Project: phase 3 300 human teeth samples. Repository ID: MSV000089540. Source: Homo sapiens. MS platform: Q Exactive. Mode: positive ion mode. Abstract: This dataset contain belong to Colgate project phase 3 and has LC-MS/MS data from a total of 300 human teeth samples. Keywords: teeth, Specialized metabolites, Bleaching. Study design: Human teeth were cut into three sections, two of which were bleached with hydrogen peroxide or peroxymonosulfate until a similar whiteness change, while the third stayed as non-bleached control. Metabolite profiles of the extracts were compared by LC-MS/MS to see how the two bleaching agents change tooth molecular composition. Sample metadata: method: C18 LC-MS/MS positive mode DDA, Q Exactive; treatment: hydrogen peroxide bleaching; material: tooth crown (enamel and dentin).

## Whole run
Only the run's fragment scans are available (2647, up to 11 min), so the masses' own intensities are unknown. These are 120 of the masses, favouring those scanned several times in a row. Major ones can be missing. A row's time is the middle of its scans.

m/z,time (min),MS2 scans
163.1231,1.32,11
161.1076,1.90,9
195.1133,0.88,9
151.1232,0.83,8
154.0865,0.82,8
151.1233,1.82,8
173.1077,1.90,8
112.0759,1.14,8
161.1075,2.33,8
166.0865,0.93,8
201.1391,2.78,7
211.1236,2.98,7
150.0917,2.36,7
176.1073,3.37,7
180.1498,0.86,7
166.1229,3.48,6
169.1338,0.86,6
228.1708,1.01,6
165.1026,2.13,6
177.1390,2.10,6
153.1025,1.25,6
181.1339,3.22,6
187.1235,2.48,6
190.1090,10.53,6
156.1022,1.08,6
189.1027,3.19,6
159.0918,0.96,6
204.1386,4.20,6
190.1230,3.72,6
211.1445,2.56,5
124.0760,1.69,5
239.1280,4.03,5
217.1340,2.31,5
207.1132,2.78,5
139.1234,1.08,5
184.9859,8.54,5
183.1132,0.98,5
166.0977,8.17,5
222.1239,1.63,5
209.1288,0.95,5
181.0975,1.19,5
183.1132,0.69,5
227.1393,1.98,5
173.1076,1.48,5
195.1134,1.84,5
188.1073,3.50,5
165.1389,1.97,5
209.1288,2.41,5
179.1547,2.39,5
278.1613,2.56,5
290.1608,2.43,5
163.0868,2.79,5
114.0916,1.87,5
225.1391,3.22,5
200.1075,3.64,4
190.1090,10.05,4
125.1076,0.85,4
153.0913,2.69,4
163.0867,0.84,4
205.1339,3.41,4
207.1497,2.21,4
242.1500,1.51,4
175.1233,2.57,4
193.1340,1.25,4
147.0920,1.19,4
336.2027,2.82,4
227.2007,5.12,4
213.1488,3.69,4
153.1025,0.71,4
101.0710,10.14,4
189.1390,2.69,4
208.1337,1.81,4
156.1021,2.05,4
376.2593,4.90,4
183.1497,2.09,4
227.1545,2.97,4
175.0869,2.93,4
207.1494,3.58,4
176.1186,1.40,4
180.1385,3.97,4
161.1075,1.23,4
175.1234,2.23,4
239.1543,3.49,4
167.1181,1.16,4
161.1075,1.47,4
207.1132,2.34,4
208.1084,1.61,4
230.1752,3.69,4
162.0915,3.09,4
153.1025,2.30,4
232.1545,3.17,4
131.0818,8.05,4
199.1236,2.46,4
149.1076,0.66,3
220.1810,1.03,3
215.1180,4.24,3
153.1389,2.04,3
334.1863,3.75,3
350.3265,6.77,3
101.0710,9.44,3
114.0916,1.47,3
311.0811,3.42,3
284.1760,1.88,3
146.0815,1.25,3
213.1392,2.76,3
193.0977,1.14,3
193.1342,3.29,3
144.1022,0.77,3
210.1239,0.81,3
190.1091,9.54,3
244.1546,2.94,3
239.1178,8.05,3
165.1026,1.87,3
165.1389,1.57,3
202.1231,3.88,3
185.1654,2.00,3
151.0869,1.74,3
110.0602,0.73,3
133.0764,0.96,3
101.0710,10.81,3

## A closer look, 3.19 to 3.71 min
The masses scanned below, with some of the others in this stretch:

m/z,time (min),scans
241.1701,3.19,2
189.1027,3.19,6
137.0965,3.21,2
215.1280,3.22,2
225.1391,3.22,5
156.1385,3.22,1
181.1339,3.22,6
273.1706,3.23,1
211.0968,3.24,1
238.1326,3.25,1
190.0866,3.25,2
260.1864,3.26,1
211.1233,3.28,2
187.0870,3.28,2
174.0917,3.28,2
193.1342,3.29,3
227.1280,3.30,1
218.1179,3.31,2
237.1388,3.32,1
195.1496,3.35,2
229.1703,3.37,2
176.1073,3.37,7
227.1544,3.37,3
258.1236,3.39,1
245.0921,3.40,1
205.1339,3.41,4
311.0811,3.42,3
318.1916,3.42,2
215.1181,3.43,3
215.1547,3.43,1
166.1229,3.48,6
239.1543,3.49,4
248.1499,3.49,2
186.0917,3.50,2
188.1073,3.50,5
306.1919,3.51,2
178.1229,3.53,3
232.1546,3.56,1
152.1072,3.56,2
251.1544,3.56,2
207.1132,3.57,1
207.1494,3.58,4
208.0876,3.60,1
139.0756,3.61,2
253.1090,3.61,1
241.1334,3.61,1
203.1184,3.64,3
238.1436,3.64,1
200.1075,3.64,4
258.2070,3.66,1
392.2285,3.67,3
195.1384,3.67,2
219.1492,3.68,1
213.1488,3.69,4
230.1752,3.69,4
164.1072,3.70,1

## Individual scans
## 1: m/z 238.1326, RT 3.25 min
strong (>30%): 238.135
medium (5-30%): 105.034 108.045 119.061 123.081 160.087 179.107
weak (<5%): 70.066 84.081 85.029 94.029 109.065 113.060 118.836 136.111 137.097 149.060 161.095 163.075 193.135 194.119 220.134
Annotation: Fragments with one fitting formula: 160.087 C9H10N3+, 119.061 C7H7N2+, 84.081 C5H10N+, 70.066 C4H8N+.

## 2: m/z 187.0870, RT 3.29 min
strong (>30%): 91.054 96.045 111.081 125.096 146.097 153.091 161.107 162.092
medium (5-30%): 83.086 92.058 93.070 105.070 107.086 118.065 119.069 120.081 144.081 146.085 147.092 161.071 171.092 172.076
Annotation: Best ion formula, uncertain: C11H11N2O+. A better scan would help confirm this.

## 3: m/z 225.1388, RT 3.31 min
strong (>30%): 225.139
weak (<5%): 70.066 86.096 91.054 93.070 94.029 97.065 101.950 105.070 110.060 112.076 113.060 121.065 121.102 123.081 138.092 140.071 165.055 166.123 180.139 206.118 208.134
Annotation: Fragments with one fitting formula: 105.070 C8H9+, 93.070 C7H9+, 91.054 C7H7+, 86.096 C5H12N+.

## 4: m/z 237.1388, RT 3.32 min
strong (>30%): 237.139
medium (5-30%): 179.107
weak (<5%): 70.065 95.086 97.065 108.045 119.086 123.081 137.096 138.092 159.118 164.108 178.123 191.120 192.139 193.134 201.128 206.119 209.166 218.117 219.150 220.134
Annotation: Fragments with one fitting formula: 159.118 C12H15+, 95.086 C7H11+, 70.065 C4H8N+.

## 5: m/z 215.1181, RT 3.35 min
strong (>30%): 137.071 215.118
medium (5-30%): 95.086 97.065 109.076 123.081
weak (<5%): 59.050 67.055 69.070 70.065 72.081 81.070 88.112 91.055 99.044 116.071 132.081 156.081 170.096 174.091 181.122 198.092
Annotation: [M+H]+ of C13H14N2O; a weak lead is Butrepyrazinone, Cc1nc(Cc2ccccc2)c(=O)[nH]c1C or something close to it. Estimated probability 0.51.
Peak assignments: 59.050: C3H7O+ | 67.055: C5H7+ | 69.070: C5H9+ | 70.065: C4H8N+ | 72.081: C4H10N+ | 81.070: C6H9+ | 91.055: C7H7+ | 95.086: C7H11+ | 97.065: C6H9O+ | 109.076: C6H9N2+ | 123.081: C8H11O+ | 132.081: C9H10N+ | 137.071: C7H9N2O+ | 156.081: C11H10N+ | 170.096: C12H12N+ | 174.091: C11H12NO+ | 198.092: C13H12NO+ | 215.118: C13H15N2O+ (precursor)
Possible structures for C13H14N2O [M+H]+ (probability): Butrepyrazinone, Cc1nc(Cc2ccccc2)c(=O)[nH]c1C: 0.39 | 5-benzyl-4,6-dimethyl-1H-pyrimidin-2-one, Cc1nc(=O)[nH]c(C)c1Cc1ccccc1: 0.04 | none of these: 0.57

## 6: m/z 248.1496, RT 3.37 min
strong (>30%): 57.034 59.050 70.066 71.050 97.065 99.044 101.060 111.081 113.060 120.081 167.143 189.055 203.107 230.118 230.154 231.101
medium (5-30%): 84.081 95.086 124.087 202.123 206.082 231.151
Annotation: Best ion formula, uncertain: C11H22NO5+. Estimated probability 0.52.
Peak assignments: 57.034: C3H5O+ | 59.050: C3H7O+ | 71.050: C4H7O+ | 95.086: C7H11+ | 97.065: C6H9O+ | 99.044: C5H7O2+ | 101.060: C5H9O2+ | 111.081: C7H11O+ | 113.060: C6H9O2+

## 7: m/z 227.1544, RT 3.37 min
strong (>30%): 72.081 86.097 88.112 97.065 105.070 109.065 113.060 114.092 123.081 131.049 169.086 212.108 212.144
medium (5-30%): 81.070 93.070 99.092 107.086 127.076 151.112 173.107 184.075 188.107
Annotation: Best ion formula, uncertain: C15H19N2+. A better scan would help confirm this. Much of the strong signal is not assigned to this ion.

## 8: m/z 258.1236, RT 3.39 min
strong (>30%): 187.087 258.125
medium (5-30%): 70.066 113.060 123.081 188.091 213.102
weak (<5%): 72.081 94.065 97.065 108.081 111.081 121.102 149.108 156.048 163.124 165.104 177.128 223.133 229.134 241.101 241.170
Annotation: Ion C14H16N3O2+, likely [M+H]+ of C14H15N3O2; structure open. A better scan would help confirm this. Estimated probability 0.71.
Peak assignments: 70.066: C4H8N+ | 113.060: C6H9O2+ | 123.081: C8H11O+ | 187.087: C11H11N2O+ | 213.102: C13H13N2O+ | 258.125: C14H16N3O2+ (precursor)

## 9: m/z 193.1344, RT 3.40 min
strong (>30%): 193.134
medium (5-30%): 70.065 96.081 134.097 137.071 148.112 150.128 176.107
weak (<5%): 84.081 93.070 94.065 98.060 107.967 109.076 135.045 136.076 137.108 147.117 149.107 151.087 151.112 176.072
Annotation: Best ion formula, uncertain: C11H17N2O+. Estimated probability 0.88.
Peak assignments: 70.065: C4H8N+ | 84.081: C5H10N+ | 93.070: C7H9+ | 94.065: C6H8N+ | 96.081: C6H10N+ | 98.060: C5H8NO+ | 109.076: C6H9N2+ | 134.097: C9H12N+ | 136.076: C8H10NO+ | 137.071: C7H9N2O+ | 137.108: C8H13N2+ | 148.112: C10H14N+ | 149.107: C9H13N2+ | 150.128: C10H16N+ | 151.087: C8H11N2O+ | 151.112: C10H15O+ | 176.107: C11H14NO+ | 193.134: C11H17N2O+ (precursor)

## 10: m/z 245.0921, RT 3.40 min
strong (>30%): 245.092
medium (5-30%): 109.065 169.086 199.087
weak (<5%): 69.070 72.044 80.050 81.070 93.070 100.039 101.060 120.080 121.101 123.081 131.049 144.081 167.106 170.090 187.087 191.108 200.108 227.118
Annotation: The ion is C13H13N2O3+.

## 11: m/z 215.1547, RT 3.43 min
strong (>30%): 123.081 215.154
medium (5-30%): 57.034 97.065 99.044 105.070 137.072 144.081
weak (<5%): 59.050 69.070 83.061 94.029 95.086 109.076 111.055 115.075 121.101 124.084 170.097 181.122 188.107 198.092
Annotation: Best ion formula, uncertain: C14H19N2+. The call may need more than this one scan.

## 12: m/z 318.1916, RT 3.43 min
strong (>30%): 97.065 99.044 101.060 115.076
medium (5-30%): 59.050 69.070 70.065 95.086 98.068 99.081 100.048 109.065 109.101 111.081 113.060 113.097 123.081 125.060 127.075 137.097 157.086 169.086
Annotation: Ion C15H28NO6+, likely [M+NH4]+ of C15H24O6; structure open. Estimated probability 0.88.
Peak assignments: 59.050: C3H7O+ | 69.070: C5H9+ | 95.086: C7H11+ | 97.065: C6H9O+ | 99.044: C5H7O2+ | 99.081: C6H11O+ | 101.060: C5H9O2+ | 109.065: C7H9O+ | 109.101: C8H13+ | 111.081: C7H11O+ | 113.060: C6H9O2+ | 113.097: C7H13O+ | 115.076: C6H11O2+ | 123.081: C8H11O+ | 125.060: C7H9O2+ | 127.075: C7H11O2+ | 137.097: C9H13O+ | 157.086: C8H13O3+ | 169.086: C9H13O3+
Possible structures for C15H24O6 [M+NH4]+ (probability): CC=COC1C(C2COC(C)(C)O2)OC2OC(C)(C)OC21: 0.11 | none of these: 0.89

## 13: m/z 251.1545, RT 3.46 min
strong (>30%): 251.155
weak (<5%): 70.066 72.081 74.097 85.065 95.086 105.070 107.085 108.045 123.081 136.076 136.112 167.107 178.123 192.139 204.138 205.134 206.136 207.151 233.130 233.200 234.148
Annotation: Best ion formula, uncertain: C17H19N2+. A better scan would help confirm this.

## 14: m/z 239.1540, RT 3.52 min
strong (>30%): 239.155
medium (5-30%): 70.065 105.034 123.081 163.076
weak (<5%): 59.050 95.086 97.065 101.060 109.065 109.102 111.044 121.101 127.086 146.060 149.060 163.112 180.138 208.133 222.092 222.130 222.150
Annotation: Fragments with one fitting formula: 121.101 C9H13+, 109.102 C8H13+, 70.065 C4H8N+, 59.050 C3H7O+.

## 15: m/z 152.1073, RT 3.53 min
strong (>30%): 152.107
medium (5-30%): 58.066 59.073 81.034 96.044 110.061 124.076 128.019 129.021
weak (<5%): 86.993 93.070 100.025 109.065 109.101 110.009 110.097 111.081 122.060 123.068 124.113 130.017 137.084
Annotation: The ion is C9H14NO+. Estimated probability 0.99.
Peak assignments: 58.066: C3H8N+ | 81.034: C5H5O+ | 93.070: C7H9+ | 96.044: C5H6NO+ | 109.065: C7H9O+ | 109.101: C8H13+ | 110.061: C6H8NO+ | 110.097: C7H12N+ | 111.081: C7H11O+ | 122.060: C7H8NO+ | 123.068: C7H9NO+• | 124.076: C7H10NO+ | 124.113: C8H14N+ | 137.084: C8H11NO+• | 152.107: C9H14NO+ (precursor)

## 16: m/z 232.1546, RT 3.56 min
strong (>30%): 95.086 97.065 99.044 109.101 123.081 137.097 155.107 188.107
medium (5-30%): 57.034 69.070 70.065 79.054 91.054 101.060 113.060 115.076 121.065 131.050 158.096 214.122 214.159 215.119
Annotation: Fragments with one fitting formula: 155.107 C9H15O2+, 115.076 C6H11O2+, 113.060 C6H9O2+, 109.101 C8H13+, 101.060 C5H9O2+, 99.044 C5H7O2+, 97.065 C6H9O+, 95.086 C7H11+, 70.065 C4H8N+, 69.070 C5H9+, 57.034 C3H5O+.

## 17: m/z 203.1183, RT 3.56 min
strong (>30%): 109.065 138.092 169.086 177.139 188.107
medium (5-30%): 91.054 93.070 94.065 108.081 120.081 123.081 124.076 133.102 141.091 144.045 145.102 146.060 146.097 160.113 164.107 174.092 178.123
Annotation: Best ion formula, uncertain: C12H15N2O+. A better scan would help confirm this. Estimated probability 0.87.
Peak assignments: 91.054: C7H7+ | 93.070: C7H9+ | 94.065: C6H8N+ | 108.081: C7H10N+ | 109.065: C7H9O+ | 120.081: C8H10N+ | 123.081: C8H11O+ | 124.076: C7H10NO+ | 133.102: C10H13+ | 138.092: C8H12NO+ | 144.045: C9H6NO+ | 145.102: C11H13+ | 146.060: C9H8NO+ | 146.097: C10H12N+ | 160.113: C11H14N+ | 164.107: C10H14NO+ | 174.092: C11H12NO+

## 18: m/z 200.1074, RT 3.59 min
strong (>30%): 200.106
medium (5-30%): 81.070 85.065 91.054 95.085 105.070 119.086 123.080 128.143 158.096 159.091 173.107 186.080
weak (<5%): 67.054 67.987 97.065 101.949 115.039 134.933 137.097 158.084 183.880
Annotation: Best ion formula, uncertain: C13H14NO+. Estimated probability 0.68.
Peak assignments: 67.054: C5H7+ | 81.070: C6H9+ | 85.065: C5H9O+ | 91.054: C7H7+ | 95.085: C7H11+ | 97.065: C6H9O+ | 105.070: C8H9+ | 119.086: C9H11+ | 123.080: C8H11O+ | 158.096: C11H12N+ | 200.106: C13H14NO+ (precursor)
Possible structures for C13H13NO [M+H]+ (probability): 2-isocyano-6-[(E)-prop-1-enyl]-3,4-dihydro-2H-chromene, [C-]#[N+]C1CCc2cc(C=CC)ccc2O1: 0.05 | O=C(C1=CC=CC=CC1)C1=NC=CCC1: 0.04 | 1-oxa-6-azacyclopentadeca-2,4,6,8,10,12,14-heptaene, C1=CC=CC=NC=CC=COC=CC=C1: 0.04 | none of these: 0.87

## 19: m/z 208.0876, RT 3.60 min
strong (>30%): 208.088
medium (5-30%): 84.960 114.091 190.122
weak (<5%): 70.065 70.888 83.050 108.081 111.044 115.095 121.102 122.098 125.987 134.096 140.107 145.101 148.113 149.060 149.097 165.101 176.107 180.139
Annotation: Fragments with one fitting formula: 148.113 C10H14N+, 145.101 C11H13+, 134.096 C9H12N+, 121.102 C9H13+, 108.081 C7H10N+, 70.065 C4H8N+.

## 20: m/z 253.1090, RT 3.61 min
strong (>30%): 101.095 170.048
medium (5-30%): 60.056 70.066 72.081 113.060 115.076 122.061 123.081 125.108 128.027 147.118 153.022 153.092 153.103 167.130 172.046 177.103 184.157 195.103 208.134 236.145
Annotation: Ranked ion formulas (unconfirmed): C14H13N4O+ 0.76. The first would be C14H12N4O as [M+H]+. Under C14H13N4O+: fragments: 122.061 C7H8NO+, 70.066 C4H8N+.

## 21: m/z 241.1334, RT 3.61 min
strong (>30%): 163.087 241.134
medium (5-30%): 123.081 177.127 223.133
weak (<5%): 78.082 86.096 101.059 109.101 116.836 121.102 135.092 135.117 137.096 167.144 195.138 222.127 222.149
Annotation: Ion C15H17N2O+, likely [M+H]+ of C15H16N2O; structure open. Estimated probability 0.87.
Peak assignments: 86.096: C5H12N+ | 109.101: C8H13+ | 121.102: C9H13+ | 123.081: C8H11O+ | 135.092: C8H11N2+ | 137.096: C9H13O+ | 163.087: C9H11N2O+ | 241.134: C15H17N2O+ (precursor)

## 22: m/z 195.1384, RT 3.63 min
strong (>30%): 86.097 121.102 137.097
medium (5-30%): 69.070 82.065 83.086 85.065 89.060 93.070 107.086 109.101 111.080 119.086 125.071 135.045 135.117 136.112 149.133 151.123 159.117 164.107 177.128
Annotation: Losses from the precursor: H2O to 177.128, 2 H2O to 159.117, CH2O2 to 149.133, C2H4O2 to 135.117. Fragments with one fitting formula: 151.123 C9H15N2+, 149.133 C11H17+, 137.097 C9H13O+, 136.112 C9H14N+, 135.117 C10H15+, 125.071 C6H9N2O+, 121.102 C9H13+, 119.086 C9H11+, 111.080 C7H11O+, 109.101 C8H13+, 107.086 C8H11+, 93.070 C7H9+, 89.060 C4H9O2+, 86.097 C5H12N+, 85.065 C5H9O+, 83.086 C6H11+, 69.070 C5H9+.

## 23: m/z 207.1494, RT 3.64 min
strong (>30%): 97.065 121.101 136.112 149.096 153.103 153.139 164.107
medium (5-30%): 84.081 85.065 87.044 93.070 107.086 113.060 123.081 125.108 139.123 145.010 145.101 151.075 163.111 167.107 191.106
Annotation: Best ion formula, uncertain: C12H19N2O+. A better scan would help confirm this. Estimated probability 0.89.
Peak assignments: 84.081: C5H10N+ | 85.065: C5H9O+ | 93.070: C7H9+ | 97.065: C6H9O+ | 107.086: C8H11+ | 121.101: C9H13+ | 123.081: C8H11O+ | 125.108: C7H13N2+ | 136.112: C9H14N+ | 139.123: C8H15N2+ | 145.101: C11H13+ | 149.096: C10H13O+ | 153.103: C8H13N2O+ | 153.139: C9H17N2+ | 163.111: C11H15O+ | 164.107: C10H14NO+

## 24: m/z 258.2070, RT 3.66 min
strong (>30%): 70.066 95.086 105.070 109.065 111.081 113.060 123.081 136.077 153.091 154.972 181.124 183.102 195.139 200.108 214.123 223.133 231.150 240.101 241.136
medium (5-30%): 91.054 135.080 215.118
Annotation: Fragments with one fitting formula: 113.060 C6H9O2+, 111.081 C7H11O+, 95.086 C7H11+, 70.066 C4H8N+. Ranked ion formulas (unconfirmed): C14H28NO3+ 0.30.

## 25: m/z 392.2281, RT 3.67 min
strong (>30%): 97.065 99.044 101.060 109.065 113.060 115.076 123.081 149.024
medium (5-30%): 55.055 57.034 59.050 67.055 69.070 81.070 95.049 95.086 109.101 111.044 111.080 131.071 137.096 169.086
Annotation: Best ion formula, uncertain: C18H34NO8+. Estimated probability 0.81.
Peak assignments: 55.055: C4H7+ | 57.034: C3H5O+ | 59.050: C3H7O+ | 67.055: C5H7+ | 69.070: C5H9+ | 81.070: C6H9+ | 95.049: C6H7O+ | 95.086: C7H11+ | 97.065: C6H9O+ | 99.044: C5H7O2+ | 101.060: C5H9O2+ | 109.065: C7H9O+ | 109.101: C8H13+ | 111.044: C6H7O2+ | 111.080: C7H11O+ | 113.060: C6H9O2+ | 115.076: C6H11O2+ | 123.081: C8H11O+ | 131.071: C6H11O3+ | 137.096: C9H13O+ | 149.024: C8H5O3+ | 169.086: C9H13O3+

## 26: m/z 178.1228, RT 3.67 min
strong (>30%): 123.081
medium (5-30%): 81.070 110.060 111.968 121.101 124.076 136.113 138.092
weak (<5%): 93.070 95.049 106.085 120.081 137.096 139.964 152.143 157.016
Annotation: Ion C11H16NO+, likely [M+H]+ of C11H15NO; structure open. Estimated probability 0.74.
Peak assignments: 81.070: C6H9+ | 110.060: C6H8NO+ | 120.081: C8H10N+ | 121.101: C9H13+ | 123.081: C8H11O+ | 124.076: C7H10NO+ | 136.113: C9H14N+ | 138.092: C8H12NO+

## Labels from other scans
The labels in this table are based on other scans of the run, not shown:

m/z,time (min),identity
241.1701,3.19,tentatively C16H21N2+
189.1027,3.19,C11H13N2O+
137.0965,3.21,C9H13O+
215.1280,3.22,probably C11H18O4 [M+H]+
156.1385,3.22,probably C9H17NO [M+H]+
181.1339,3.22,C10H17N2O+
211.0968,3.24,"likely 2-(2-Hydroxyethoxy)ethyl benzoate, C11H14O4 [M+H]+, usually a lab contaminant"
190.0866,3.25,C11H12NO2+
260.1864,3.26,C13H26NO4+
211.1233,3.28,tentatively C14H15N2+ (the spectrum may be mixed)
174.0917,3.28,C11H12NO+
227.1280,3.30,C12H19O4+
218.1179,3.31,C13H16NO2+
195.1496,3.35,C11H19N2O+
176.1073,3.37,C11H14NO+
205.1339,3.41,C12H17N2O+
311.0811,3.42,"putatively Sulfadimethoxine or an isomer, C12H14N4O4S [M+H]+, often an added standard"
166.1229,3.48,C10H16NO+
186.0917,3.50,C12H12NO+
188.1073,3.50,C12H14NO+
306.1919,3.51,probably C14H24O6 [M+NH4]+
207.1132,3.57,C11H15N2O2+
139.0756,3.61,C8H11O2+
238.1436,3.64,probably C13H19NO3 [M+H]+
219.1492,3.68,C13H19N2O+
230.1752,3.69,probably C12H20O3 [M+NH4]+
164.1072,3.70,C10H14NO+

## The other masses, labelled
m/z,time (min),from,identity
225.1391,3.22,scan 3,no label
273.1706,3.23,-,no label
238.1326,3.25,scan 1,no label
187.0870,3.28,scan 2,tentatively C11H11N2O+
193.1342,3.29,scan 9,tentatively C11H17N2O+
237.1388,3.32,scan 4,no label
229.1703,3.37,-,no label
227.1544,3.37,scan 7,tentatively C15H19N2+ (the spectrum may be mixed)
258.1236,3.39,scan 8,probably C14H15N3O2 [M+H]+
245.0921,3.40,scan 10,probably C13H13N2O3+
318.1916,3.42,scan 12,probably C15H24O6 [M+NH4]+
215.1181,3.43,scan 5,"tentatively Butrepyrazinone or an isomer, C13H14N2O [M+H]+"
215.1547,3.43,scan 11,tentatively C14H19N2+
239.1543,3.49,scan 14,no label
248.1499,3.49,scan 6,tentatively C11H22NO5+
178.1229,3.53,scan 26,probably C11H15NO [M+H]+
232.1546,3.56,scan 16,no label
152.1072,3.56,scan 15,C9H14NO+
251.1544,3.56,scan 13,tentatively C17H19N2+
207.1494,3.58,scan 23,tentatively C12H19N2O+
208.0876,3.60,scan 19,no label
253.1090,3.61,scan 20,no label
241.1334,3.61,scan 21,probably C15H16N2O [M+H]+
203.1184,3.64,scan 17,tentatively C12H15N2O+
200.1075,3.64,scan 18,tentatively C13H14NO+
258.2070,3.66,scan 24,no label
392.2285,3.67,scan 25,tentatively C18H34NO8+
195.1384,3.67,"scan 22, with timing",probably [M+H-H2O]+ of the molecule that gives 230.1752 (C12H20O3)
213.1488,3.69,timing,probably [M+H]+ of the molecule that gives 230.1752 (C12H20O3)

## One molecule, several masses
- At 3.69 min, 3 masses probably come from one molecule, C12H20O3: 230.1752 [M+NH4]+, 213.1488 [M+H]+ and 195.1384 [M+H-H2O]+.